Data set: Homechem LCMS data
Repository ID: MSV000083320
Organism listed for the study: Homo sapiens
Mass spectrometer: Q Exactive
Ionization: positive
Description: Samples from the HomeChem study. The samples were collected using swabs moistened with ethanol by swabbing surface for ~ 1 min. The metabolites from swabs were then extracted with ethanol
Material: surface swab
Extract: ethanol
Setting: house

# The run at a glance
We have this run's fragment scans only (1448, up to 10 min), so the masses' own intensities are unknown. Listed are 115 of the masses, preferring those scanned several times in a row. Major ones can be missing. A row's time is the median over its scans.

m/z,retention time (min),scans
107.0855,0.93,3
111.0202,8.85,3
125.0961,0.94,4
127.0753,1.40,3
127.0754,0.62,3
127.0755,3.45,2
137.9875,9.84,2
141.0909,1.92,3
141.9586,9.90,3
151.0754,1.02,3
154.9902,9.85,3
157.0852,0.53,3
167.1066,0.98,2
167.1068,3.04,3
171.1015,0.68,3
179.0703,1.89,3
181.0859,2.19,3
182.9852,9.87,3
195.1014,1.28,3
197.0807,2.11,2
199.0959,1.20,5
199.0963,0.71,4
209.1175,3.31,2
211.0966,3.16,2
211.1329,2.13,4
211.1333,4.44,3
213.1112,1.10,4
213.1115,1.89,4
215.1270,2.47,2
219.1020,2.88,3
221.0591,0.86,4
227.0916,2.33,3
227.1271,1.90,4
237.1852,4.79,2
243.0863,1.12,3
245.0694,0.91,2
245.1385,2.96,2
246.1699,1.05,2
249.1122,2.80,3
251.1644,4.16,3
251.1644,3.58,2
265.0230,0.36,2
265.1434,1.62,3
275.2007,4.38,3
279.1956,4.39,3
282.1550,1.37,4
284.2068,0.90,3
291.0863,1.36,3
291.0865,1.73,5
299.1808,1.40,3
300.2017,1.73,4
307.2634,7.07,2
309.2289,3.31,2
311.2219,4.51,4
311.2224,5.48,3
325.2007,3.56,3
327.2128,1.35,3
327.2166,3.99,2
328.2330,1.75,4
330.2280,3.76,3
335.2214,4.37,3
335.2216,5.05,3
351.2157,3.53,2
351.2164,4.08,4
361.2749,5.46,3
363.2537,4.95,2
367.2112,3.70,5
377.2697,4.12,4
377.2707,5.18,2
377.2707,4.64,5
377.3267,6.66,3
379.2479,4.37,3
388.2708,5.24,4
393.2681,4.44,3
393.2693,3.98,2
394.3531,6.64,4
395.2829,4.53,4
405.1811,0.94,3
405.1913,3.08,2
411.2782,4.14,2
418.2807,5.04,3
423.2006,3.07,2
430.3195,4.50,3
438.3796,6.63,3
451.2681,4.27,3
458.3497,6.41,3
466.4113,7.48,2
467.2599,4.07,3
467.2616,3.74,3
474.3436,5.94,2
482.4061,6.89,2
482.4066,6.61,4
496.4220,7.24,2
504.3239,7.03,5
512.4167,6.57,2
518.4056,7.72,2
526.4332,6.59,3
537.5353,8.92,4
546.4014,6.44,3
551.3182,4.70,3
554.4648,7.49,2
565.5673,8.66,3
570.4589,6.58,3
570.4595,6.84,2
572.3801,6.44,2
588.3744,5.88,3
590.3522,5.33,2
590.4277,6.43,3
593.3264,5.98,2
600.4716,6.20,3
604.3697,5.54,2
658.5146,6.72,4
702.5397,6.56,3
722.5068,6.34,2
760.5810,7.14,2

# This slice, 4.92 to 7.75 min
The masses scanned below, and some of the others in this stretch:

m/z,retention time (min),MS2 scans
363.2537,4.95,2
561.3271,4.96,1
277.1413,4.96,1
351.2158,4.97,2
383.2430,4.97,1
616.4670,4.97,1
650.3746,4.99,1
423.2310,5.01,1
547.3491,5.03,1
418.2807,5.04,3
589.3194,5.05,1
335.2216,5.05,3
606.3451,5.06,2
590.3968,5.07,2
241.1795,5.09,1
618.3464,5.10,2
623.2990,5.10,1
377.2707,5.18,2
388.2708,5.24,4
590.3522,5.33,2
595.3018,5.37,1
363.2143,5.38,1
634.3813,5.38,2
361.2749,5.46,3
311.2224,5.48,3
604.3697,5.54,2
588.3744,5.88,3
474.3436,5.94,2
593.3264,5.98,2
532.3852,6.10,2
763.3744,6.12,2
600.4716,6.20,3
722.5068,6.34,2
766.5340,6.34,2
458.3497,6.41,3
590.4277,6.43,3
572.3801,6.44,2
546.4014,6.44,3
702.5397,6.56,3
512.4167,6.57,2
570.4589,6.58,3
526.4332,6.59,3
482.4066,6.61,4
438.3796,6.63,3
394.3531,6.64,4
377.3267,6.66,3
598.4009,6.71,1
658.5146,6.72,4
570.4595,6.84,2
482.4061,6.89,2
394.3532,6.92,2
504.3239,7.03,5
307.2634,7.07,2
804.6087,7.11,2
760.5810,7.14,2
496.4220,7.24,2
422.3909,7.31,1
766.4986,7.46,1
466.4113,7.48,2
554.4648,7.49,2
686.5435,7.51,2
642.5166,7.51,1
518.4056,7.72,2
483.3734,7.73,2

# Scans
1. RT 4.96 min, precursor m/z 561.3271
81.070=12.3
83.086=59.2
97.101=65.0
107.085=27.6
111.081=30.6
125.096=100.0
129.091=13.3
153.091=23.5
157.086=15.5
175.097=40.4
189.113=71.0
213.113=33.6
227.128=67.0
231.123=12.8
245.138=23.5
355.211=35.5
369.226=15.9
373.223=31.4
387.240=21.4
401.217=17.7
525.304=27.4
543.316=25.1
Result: Ion formula probably C28H49O11+.
Peak assignments: 543.316 C28H47O10+ (loss of H2O) | 525.304 C28H45O9+ (loss of 2 H2O) | 401.217 C20H33O8+ | 373.223 C19H33O7+ | 369.226 C20H33O6+ | 355.211 C19H31O6+ | 245.138 C12H21O5+ | 231.123 C11H19O5+ | 227.128 C12H19O4+ | 213.113 C11H17O4+ | 189.113 C9H17O4+ | 175.097 C8H15O4+ | 157.086 C8H13O3+ | 153.091 C9H13O2+ | 129.091 C7H13O2+ | 125.096 C8H13O+ | 111.081 C7H11O+ | 107.085 C8H11+ | 97.101 C7H13+ | 83.086 C6H11+ | 81.070 C6H9+

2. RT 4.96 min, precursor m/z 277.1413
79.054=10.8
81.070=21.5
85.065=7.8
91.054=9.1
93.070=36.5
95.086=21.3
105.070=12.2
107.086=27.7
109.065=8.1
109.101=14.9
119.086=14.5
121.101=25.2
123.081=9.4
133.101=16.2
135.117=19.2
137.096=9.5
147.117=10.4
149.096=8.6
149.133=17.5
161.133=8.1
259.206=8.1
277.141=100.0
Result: Likely formula C14H22O4 ([M+Na]+, ion C14H22NaO4+). Estimated probability 0.81.
Peak assignments: 277.141 precursor | 161.133 C12H17+ | 149.133 C11H17+ | 149.096 C10H13O+ | 147.117 C11H15+ | 137.096 C9H13O+ | 135.117 C10H15+ | 133.101 C10H13+ | 123.081 C8H11O+ | 121.101 C9H13+ | 119.086 C9H11+ | 109.101 C8H13+ | 109.065 C7H9O+ | 107.086 C8H11+ | 105.070 C8H9+ | 95.086 C7H11+ | 93.070 C7H9+ | 91.054 C7H7+ | 85.065 C5H9O+ | 81.070 C6H9+ | 79.054 C6H7+

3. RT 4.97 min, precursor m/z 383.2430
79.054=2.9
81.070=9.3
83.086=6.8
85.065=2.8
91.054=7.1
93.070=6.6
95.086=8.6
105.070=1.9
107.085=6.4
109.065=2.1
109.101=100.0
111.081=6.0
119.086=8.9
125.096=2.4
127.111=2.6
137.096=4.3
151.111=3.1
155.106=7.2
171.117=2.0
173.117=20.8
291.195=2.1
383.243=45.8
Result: Ion formula probably C21H35O6+. Estimated probability 0.73.
Peak assignments: 383.243 precursor | 173.117 C9H17O3+ | 155.106 C9H15O2+ | 137.096 C9H13O+ | 119.086 C9H11+ | 111.081 C7H11O+ | 109.101 C8H13+ | 107.085 C8H11+ | 95.086 C7H11+ | 93.070 C7H9+ | 91.054 C7H7+ | 83.086 C6H11+ | 81.070 C6H9+

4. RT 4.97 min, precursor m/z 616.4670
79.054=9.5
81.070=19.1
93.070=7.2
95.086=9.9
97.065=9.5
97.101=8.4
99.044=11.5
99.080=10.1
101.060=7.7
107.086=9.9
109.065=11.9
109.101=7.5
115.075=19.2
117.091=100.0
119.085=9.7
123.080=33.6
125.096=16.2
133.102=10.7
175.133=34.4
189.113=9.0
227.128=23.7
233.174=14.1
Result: Tentatively PPG (10), CC(O)COC(C)COC(C)COC(C)COC(C)COC(C)COC(C)COC(C)COC(C)COC(C)CO (C30H62O11, [M+NH4]+). Estimated probability 0.67.
Peak assignments: 233.174 C12H25O4+ | 227.128 C12H19O4+ | 175.133 C9H19O3+ | 133.102 C10H13+ | 125.096 C8H13O+ | 123.080 C8H11O+ | 119.085 C9H11+ | 117.091 C6H13O2+ | 115.075 C6H11O2+ | 109.101 C8H13+ | 109.065 C7H9O+ | 107.086 C8H11+ | 101.060 C5H9O2+ | 99.080 C6H11O+ | 99.044 C5H7O2+ | 97.101 C7H13+ | 97.065 C6H9O+ | 95.086 C7H11+ | 93.070 C7H9+ | 81.070 C6H9+ | 79.054 C6H7+
Chance of each structure for C30H62O11 [M+NH4]+: PPG (10), CC(O)COC(C)COC(C)COC(C)COC(C)COC(C)COC(C)COC(C)COC(C)COC(C)CO, p=67% | CC(O)COC(C)COC(C)COC(C)COC(C)COCC(C)OCC(C)OCC(C)OCC(C)OCC(C)O, p=7% | other, p=26%

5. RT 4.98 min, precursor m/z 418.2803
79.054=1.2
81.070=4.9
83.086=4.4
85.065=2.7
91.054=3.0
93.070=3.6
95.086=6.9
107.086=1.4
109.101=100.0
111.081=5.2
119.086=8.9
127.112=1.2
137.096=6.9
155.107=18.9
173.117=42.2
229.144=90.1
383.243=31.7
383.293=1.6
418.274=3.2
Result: Ion formula probably C21H40NO7+. Estimated probability 0.56.
Peak assignments: 383.243 C21H35O6+ (loss of H2O + NH3) | 229.144 C12H21O4+ | 173.117 C9H17O3+ | 155.107 C9H15O2+ | 137.096 C9H13O+ | 119.086 C9H11+ | 111.081 C7H11O+ | 109.101 C8H13+ | 95.086 C7H11+ | 83.086 C6H11+ | 81.070 C6H9+

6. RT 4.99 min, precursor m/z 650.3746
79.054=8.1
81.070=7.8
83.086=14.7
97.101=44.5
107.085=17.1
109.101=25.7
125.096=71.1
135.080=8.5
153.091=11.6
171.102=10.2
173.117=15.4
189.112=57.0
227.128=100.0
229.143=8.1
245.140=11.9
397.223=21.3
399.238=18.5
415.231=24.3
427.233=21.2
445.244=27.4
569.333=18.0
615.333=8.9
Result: Ion formula probably C31H56NO13+.
Peak assignments: 569.333 C30H49O10+ | 445.244 C22H37O9+ | 427.233 C22H35O8+ | 415.231 C21H35O8+ | 399.238 C21H35O7+ | 397.223 C21H33O7+ | 229.143 C12H21O4+ | 227.128 C12H19O4+ | 189.112 C9H17O4+ | 173.117 C9H17O3+ | 171.102 C9H15O3+ | 153.091 C9H13O2+ | 135.080 C9H11O+ | 125.096 C8H13O+ | 109.101 C8H13+ | 107.085 C8H11+ | 97.101 C7H13+ | 83.086 C6H11+ | 81.070 C6H9+ | 79.054 C6H7+

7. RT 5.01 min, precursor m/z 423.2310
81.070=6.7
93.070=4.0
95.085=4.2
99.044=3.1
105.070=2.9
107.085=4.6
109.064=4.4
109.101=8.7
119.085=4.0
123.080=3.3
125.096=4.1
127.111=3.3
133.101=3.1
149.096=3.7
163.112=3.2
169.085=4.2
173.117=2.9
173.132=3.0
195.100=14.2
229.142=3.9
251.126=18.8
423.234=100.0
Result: Low-mass fragments fit 173.132 C13H17+, 173.117 C9H17O3+, 163.112 C11H15O+, 133.101 C10H13+, 125.096 C8H13O+, 123.080 C8H11O+, 119.085 C9H11+, 109.101 C8H13+, 107.085 C8H11+, 105.070 C8H9+, 95.085 C7H11+, 93.070 C7H9+, 81.070 C6H9+.

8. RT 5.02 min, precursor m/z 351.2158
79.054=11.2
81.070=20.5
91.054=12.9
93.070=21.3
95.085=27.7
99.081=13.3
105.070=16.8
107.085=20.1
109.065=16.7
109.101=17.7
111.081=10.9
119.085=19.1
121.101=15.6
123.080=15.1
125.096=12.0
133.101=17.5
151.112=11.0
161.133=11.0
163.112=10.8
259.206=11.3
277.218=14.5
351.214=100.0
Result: Ion formula probably C18H32NaO5+. Estimated probability 0.58.
Peak assignments: 351.214 precursor | 259.206 C18H27O+ | 163.112 C11H15O+ | 161.133 C12H17+ | 151.112 C10H15O+ | 133.101 C10H13+ | 125.096 C8H13O+ | 123.080 C8H11O+ | 121.101 C9H13+ | 119.085 C9H11+ | 111.081 C7H11O+ | 109.101 C8H13+ | 109.065 C7H9O+ | 107.085 C8H11+ | 105.070 C8H9+ | 99.081 C6H11O+ | 95.085 C7H11+ | 93.070 C7H9+ | 91.054 C7H7+ | 81.070 C6H9+ | 79.054 C6H7+

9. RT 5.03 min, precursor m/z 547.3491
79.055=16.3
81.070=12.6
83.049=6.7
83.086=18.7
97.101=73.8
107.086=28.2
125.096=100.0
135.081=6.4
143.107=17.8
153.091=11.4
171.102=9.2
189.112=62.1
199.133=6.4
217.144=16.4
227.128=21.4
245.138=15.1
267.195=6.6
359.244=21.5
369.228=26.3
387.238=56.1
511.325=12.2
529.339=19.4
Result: Likely formula C28H50O10 ([M+H]+, ion C28H51O10+). Estimated probability 0.84.
Peak assignments: 529.339 C28H49O9+ (loss of H2O) | 511.325 C28H47O8+ (loss of 2 H2O) | 387.238 C20H35O7+ | 369.228 C20H33O6+ | 359.244 C19H35O6+ | 267.195 C16H27O3+ | 245.138 C12H21O5+ | 227.128 C12H19O4+ | 217.144 C11H21O4+ | 199.133 C11H19O3+ | 189.112 C9H17O4+ | 171.102 C9H15O3+ | 153.091 C9H13O2+ | 143.107 C8H15O2+ | 135.081 C9H11O+ | 125.096 C8H13O+ | 107.086 C8H11+ | 97.101 C7H13+ | 83.086 C6H11+ | 83.049 C5H7O+ | 81.070 C6H9+ | 79.055 C6H7+

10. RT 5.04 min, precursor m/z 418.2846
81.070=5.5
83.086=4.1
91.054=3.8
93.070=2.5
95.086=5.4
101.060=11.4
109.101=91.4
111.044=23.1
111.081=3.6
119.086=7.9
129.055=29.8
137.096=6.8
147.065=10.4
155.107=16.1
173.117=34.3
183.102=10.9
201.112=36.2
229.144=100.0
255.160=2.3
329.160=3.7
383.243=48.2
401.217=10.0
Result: Low-mass fragments fit 173.117 C9H17O3+, 155.107 C9H15O2+, 137.096 C9H13O+, 129.055 C6H9O3+, 119.086 C9H11+, 111.044 C6H7O2+, 109.101 C8H13+, 101.060 C5H9O2+, 95.086 C7H11+, 81.070 C6H9+.

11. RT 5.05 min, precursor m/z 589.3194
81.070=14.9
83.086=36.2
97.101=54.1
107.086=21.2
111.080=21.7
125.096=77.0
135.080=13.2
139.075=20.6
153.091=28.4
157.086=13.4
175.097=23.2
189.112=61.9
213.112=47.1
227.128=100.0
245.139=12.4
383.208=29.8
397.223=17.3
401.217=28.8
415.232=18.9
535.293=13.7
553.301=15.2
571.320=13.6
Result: Ion formula probably C29H49O12+.
Peak assignments: 553.301 C29H45O10+ (loss of 2 H2O) | 535.293 C29H43O9+ (loss of 3 H2O) | 415.232 C21H35O8+ | 401.217 C20H33O8+ | 397.223 C21H33O7+ | 383.208 C20H31O7+ | 245.139 C12H21O5+ | 227.128 C12H19O4+ | 213.112 C11H17O4+ | 189.112 C9H17O4+ | 175.097 C8H15O4+ | 157.086 C8H13O3+ | 153.091 C9H13O2+ | 139.075 C8H11O2+ | 135.080 C9H11O+ | 125.096 C8H13O+ | 111.080 C7H11O+ | 107.086 C8H11+ | 97.101 C7H13+ | 83.086 C6H11+ | 81.070 C6H9+

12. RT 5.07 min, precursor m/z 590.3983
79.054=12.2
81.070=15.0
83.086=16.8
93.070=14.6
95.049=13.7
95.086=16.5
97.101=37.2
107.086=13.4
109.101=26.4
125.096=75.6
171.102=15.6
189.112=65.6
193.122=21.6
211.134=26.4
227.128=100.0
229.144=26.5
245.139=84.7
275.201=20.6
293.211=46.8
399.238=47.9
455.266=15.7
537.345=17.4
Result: Low-mass fragments fit 171.102 C9H15O3+, 125.096 C8H13O+, 109.101 C8H13+, 107.086 C8H11+, 97.101 C7H13+, 95.086 C7H11+, 95.049 C6H7O+, 93.070 C7H9+, 83.086 C6H11+, 81.070 C6H9+, 79.054 C6H7+.

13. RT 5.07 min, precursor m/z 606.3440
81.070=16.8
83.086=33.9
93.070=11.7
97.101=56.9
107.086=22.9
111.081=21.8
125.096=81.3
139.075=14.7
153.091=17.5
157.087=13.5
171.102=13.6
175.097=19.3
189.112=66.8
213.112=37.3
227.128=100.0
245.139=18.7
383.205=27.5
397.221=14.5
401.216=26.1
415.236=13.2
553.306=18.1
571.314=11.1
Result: Low-mass fragments fit 171.102 C9H15O3+, 157.087 C8H13O3+, 125.096 C8H13O+, 111.081 C7H11O+, 107.086 C8H11+, 97.101 C7H13+, 93.070 C7H9+, 83.086 C6H11+, 81.070 C6H9+.

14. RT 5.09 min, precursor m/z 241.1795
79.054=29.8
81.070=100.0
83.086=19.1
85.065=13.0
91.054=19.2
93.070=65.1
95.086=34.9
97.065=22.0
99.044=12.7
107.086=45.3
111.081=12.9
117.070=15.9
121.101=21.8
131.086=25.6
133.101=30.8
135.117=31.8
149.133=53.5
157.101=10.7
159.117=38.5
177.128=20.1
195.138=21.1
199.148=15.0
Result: A weak lead: FA 12:2;O ethyl ester, C14H24O3, [M+H]+. Estimated probability 0.58.
Peak assignments: 195.138 C12H19O2+ (loss of C2H6O) | 177.128 C12H17O+ | 159.117 C12H15+ | 157.101 C12H13+ | 149.133 C11H17+ (loss of C3H8O3) | 135.117 C10H15+ | 131.086 C10H11+ | 121.101 C9H13+ | 117.070 C9H9+ | 111.081 C7H11O+ | 107.086 C8H11+ | 99.044 C5H7O2+ | 97.065 C6H9O+ | 95.086 C7H11+ | 93.070 C7H9+ | 91.054 C7H7+ | 85.065 C5H9O+ | 83.086 C6H11+ | 81.070 C6H9+ | 79.054 C6H7+

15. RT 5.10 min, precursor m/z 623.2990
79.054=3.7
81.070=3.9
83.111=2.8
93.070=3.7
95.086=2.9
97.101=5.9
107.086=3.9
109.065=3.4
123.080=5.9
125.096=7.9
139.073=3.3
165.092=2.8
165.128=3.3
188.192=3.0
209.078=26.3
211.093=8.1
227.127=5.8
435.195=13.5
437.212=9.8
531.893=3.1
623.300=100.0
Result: Low-mass fragments fit 165.128 C11H17O+, 165.092 C10H13O2+, 123.080 C8H11O+, 109.065 C7H9O+, 107.086 C8H11+, 97.101 C7H13+, 95.086 C7H11+, 93.070 C7H9+, 81.070 C6H9+, 79.054 C6H7+. Candidate ion formulas, none certain: C37H44NaO7+, score 0.08.

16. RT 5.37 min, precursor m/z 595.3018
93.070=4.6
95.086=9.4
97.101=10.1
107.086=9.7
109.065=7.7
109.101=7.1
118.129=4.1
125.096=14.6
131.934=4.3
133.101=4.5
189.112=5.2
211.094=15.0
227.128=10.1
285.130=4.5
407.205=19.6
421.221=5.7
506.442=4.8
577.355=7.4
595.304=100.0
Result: Low-mass fragments fit 133.101 C10H13+, 125.096 C8H13O+, 109.101 C8H13+, 107.086 C8H11+, 97.101 C7H13+, 95.086 C7H11+, 93.070 C7H9+.

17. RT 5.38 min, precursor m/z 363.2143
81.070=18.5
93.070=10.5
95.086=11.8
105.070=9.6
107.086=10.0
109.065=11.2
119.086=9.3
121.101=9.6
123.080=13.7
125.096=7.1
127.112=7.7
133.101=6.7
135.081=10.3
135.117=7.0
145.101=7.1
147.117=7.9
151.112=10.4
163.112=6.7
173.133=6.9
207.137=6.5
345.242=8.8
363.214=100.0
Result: Ion formula C19H32NaO5+; adduct and structure open. This ion alone may not settle the call. Estimated probability 0.96.
Peak assignments: 363.214 precursor | 207.137 C13H19O2+ | 173.133 C13H17+ | 163.112 C11H15O+ | 151.112 C10H15O+ | 147.117 C11H15+ | 145.101 C11H13+ | 135.117 C10H15+ | 135.081 C9H11O+ | 133.101 C10H13+ | 127.112 C8H15O+ | 125.096 C8H13O+ | 123.080 C8H11O+ | 121.101 C9H13+ | 119.086 C9H11+ | 109.065 C7H9O+ | 107.086 C8H11+ | 105.070 C8H9+ | 95.086 C7H11+ | 93.070 C7H9+ | 81.070 C6H9+

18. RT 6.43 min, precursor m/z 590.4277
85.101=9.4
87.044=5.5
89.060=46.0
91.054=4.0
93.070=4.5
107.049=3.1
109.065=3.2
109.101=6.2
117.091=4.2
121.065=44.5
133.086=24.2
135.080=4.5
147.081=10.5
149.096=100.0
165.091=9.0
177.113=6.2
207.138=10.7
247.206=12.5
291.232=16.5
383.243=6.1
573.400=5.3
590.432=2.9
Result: Likely formula C31H56O9 ([M+NH4]+, ion C31H60NO9+). Estimated probability 0.70.
Peak assignments: 590.432 precursor | 573.400 C31H57O9+ (loss of NH3) | 291.232 C19H31O2+ | 247.206 C17H27O+ | 207.138 C13H19O2+ | 165.091 C10H13O2+ | 149.096 C10H13O+ | 147.081 C10H11O+ | 135.080 C9H11O+ | 121.065 C8H9O+ | 117.091 C6H13O2+ | 109.101 C8H13+ | 93.070 C7H9+ | 91.054 C7H7+ | 87.044 C4H7O2+ | 85.101 C6H13+
Chance of each structure for C31H56O9 [M+NH4]+: CCCCCCCCCc1ccc(OCCOCCOCCOCCOCCOCCOCCOCCO)cc1, p=27% | CCCCCCCCCc1ccccc1OCCOCCOCCOCCOCCOCCOCCOCCO, p=5% | CCCCCCC(C)(C)c1ccc(OCCOCCOCCOCCOCCOCCOCCOCCO)cc1, p=4% | other, p=64%

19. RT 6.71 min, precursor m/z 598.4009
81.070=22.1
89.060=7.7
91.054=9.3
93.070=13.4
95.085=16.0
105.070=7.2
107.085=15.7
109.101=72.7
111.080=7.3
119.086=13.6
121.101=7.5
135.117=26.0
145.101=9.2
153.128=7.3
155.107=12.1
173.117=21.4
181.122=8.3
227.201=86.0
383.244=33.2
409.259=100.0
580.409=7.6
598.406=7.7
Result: Low-mass fragments fit 155.107 C9H15O2+, 153.128 C10H17O+, 145.101 C11H13+, 135.117 C10H15+, 121.101 C9H13+, 119.086 C9H11+, 109.101 C8H13+, 107.085 C8H11+, 105.070 C8H9+, 95.085 C7H11+, 93.070 C7H9+, 91.054 C7H7+, 89.060 C4H9O2+, 81.070 C6H9+. Candidate ion formulas, none certain: C29H62NO7P2+, score 0.11.

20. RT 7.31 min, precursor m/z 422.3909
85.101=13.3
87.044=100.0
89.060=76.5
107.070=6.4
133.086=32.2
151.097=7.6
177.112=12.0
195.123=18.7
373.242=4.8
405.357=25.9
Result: Low-mass fragments fit 133.086 C6H13O3+, 107.070 C4H11O3+, 89.060 C4H9O2+, 87.044 C4H7O2+, 85.101 C6H13+.

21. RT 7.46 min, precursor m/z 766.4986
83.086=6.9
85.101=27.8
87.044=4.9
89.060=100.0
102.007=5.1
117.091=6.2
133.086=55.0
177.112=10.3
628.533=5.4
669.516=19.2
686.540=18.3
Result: Losses from the precursor: SO3 to 686.540. Low-mass fragments fit 133.086 C6H13O3+, 117.091 C6H13O2+, 89.060 C4H9O2+, 85.101 C6H13+, 83.086 C6H11+.

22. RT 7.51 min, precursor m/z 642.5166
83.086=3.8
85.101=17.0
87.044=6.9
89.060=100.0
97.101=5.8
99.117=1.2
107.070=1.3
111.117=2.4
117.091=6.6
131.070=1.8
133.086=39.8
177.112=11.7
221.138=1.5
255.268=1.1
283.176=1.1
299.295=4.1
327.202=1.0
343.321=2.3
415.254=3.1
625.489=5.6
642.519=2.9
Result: Ion formula C33H72NO10+; adduct and structure open. Estimated probability 0.99. Class: Organooxygen compounds.
Peak assignments: 642.519 precursor | 625.489 C33H69O10+ (loss of NH3) | 299.295 C19H39O2+ | 177.112 C8H17O4+ | 133.086 C6H13O3+ | 117.091 C6H13O2+ | 97.101 C7H13+ | 89.060 C4H9O2+ | 87.044 C4H7O2+ | 85.101 C6H13+

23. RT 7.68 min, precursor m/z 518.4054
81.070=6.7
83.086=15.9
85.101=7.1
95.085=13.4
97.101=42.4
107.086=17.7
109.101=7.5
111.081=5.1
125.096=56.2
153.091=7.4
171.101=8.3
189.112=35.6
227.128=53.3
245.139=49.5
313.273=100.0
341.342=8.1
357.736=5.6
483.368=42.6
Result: Ion formula C28H56NO7+; adduct and structure open. Estimated probability 1.00. Class: Glycerolipids.
Peak assignments: 483.368 C28H51O6+ (loss of H2O + NH3) | 341.342 C22H45O2+ | 313.273 C19H37O3+ | 245.139 C12H21O5+ | 227.128 C12H19O4+ | 189.112 C9H17O4+ | 171.101 C9H15O3+ | 153.091 C9H13O2+ | 125.096 C8H13O+ | 111.081 C7H11O+ | 109.101 C8H13+ | 107.086 C8H11+ | 97.101 C7H13+ | 95.085 C7H11+ | 85.101 C6H13+ | 83.086 C6H11+ | 81.070 C6H9+

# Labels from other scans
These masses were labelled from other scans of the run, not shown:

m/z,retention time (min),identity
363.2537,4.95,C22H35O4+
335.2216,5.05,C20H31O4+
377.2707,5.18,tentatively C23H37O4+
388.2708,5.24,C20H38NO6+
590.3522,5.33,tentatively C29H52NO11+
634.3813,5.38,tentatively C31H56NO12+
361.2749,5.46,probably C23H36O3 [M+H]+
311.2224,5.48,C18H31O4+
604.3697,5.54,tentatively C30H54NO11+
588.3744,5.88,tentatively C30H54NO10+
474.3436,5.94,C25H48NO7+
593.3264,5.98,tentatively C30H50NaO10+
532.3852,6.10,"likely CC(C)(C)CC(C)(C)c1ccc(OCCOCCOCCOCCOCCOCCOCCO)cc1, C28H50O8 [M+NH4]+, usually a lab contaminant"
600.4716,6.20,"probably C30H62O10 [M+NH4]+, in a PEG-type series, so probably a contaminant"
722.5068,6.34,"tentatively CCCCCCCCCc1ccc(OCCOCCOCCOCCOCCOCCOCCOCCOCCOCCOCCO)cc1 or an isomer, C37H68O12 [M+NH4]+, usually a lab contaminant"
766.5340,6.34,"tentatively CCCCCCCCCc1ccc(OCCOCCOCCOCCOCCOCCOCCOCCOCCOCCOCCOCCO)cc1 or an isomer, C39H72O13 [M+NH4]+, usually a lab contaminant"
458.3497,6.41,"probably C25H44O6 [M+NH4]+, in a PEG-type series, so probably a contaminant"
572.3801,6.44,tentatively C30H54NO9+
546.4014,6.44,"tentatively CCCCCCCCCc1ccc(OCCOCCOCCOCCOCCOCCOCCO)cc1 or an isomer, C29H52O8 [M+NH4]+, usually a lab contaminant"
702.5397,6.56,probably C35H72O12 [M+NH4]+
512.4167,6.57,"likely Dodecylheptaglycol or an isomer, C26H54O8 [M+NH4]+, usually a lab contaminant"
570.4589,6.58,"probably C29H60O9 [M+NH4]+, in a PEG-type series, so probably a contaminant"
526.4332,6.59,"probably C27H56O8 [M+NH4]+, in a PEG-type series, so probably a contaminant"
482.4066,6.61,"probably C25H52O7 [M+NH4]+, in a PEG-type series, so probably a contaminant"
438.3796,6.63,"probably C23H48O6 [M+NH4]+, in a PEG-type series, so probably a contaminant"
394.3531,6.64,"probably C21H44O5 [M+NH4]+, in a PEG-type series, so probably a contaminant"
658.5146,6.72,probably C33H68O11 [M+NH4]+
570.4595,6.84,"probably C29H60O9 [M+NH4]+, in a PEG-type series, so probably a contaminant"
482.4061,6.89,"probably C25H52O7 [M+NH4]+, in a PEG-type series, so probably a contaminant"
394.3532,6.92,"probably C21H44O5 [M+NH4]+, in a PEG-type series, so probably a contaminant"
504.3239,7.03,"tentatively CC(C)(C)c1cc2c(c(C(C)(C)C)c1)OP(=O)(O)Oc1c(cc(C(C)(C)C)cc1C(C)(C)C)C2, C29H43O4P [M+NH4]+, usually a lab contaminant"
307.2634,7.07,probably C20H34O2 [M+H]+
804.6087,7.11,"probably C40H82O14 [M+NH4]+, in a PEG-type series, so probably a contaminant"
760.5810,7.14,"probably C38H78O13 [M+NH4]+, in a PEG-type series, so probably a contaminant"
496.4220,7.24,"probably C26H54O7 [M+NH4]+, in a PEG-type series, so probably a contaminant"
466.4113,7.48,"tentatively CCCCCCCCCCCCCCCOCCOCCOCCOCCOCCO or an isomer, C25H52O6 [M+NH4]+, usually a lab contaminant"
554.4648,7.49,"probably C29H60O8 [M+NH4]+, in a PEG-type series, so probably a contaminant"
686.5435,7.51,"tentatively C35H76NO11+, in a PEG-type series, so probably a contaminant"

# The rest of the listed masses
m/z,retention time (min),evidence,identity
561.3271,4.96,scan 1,tentatively C28H49O11+
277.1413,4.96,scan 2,probably C14H22O4 [M+Na]+
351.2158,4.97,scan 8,tentatively C18H32NaO5+
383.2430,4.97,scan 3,tentatively C21H35O6+
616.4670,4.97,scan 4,"tentatively PPG (10), C30H62O11 [M+NH4]+, usually a lab contaminant"
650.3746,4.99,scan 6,tentatively C31H56NO13+
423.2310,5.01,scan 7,unknown
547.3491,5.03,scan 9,probably C28H50O10 [M+H]+
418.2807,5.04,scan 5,tentatively C21H40NO7+
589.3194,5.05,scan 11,tentatively C29H49O12+
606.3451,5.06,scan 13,unknown
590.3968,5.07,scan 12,unknown
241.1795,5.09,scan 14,"tentatively FA 12:2;O ethyl ester, C14H24O3 [M+H]+"
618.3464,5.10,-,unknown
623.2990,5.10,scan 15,unknown
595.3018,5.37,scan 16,unknown
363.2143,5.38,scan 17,probably C19H32NaO5+
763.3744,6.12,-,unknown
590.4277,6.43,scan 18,"probably C31H56O9 [M+NH4]+, in a PEG-type series, so probably a contaminant"
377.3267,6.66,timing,"probably [M+H]+ of the molecule that gives 394.3531 (C21H44O5), in a PEG-type series, so probably a contaminant"
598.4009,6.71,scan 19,unknown
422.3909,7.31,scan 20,unknown
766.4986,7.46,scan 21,unknown
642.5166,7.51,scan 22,"C33H72NO10+, in a PEG-type series, so probably a contaminant"
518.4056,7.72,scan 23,C28H56NO7+
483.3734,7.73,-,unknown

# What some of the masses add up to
- At 6.64 min, 2 masses probably come from one molecule, C21H44O5, in a PEG-type series, so probably a contaminant: 394.3531 [M+NH4]+ and 377.3267 [M+H]+.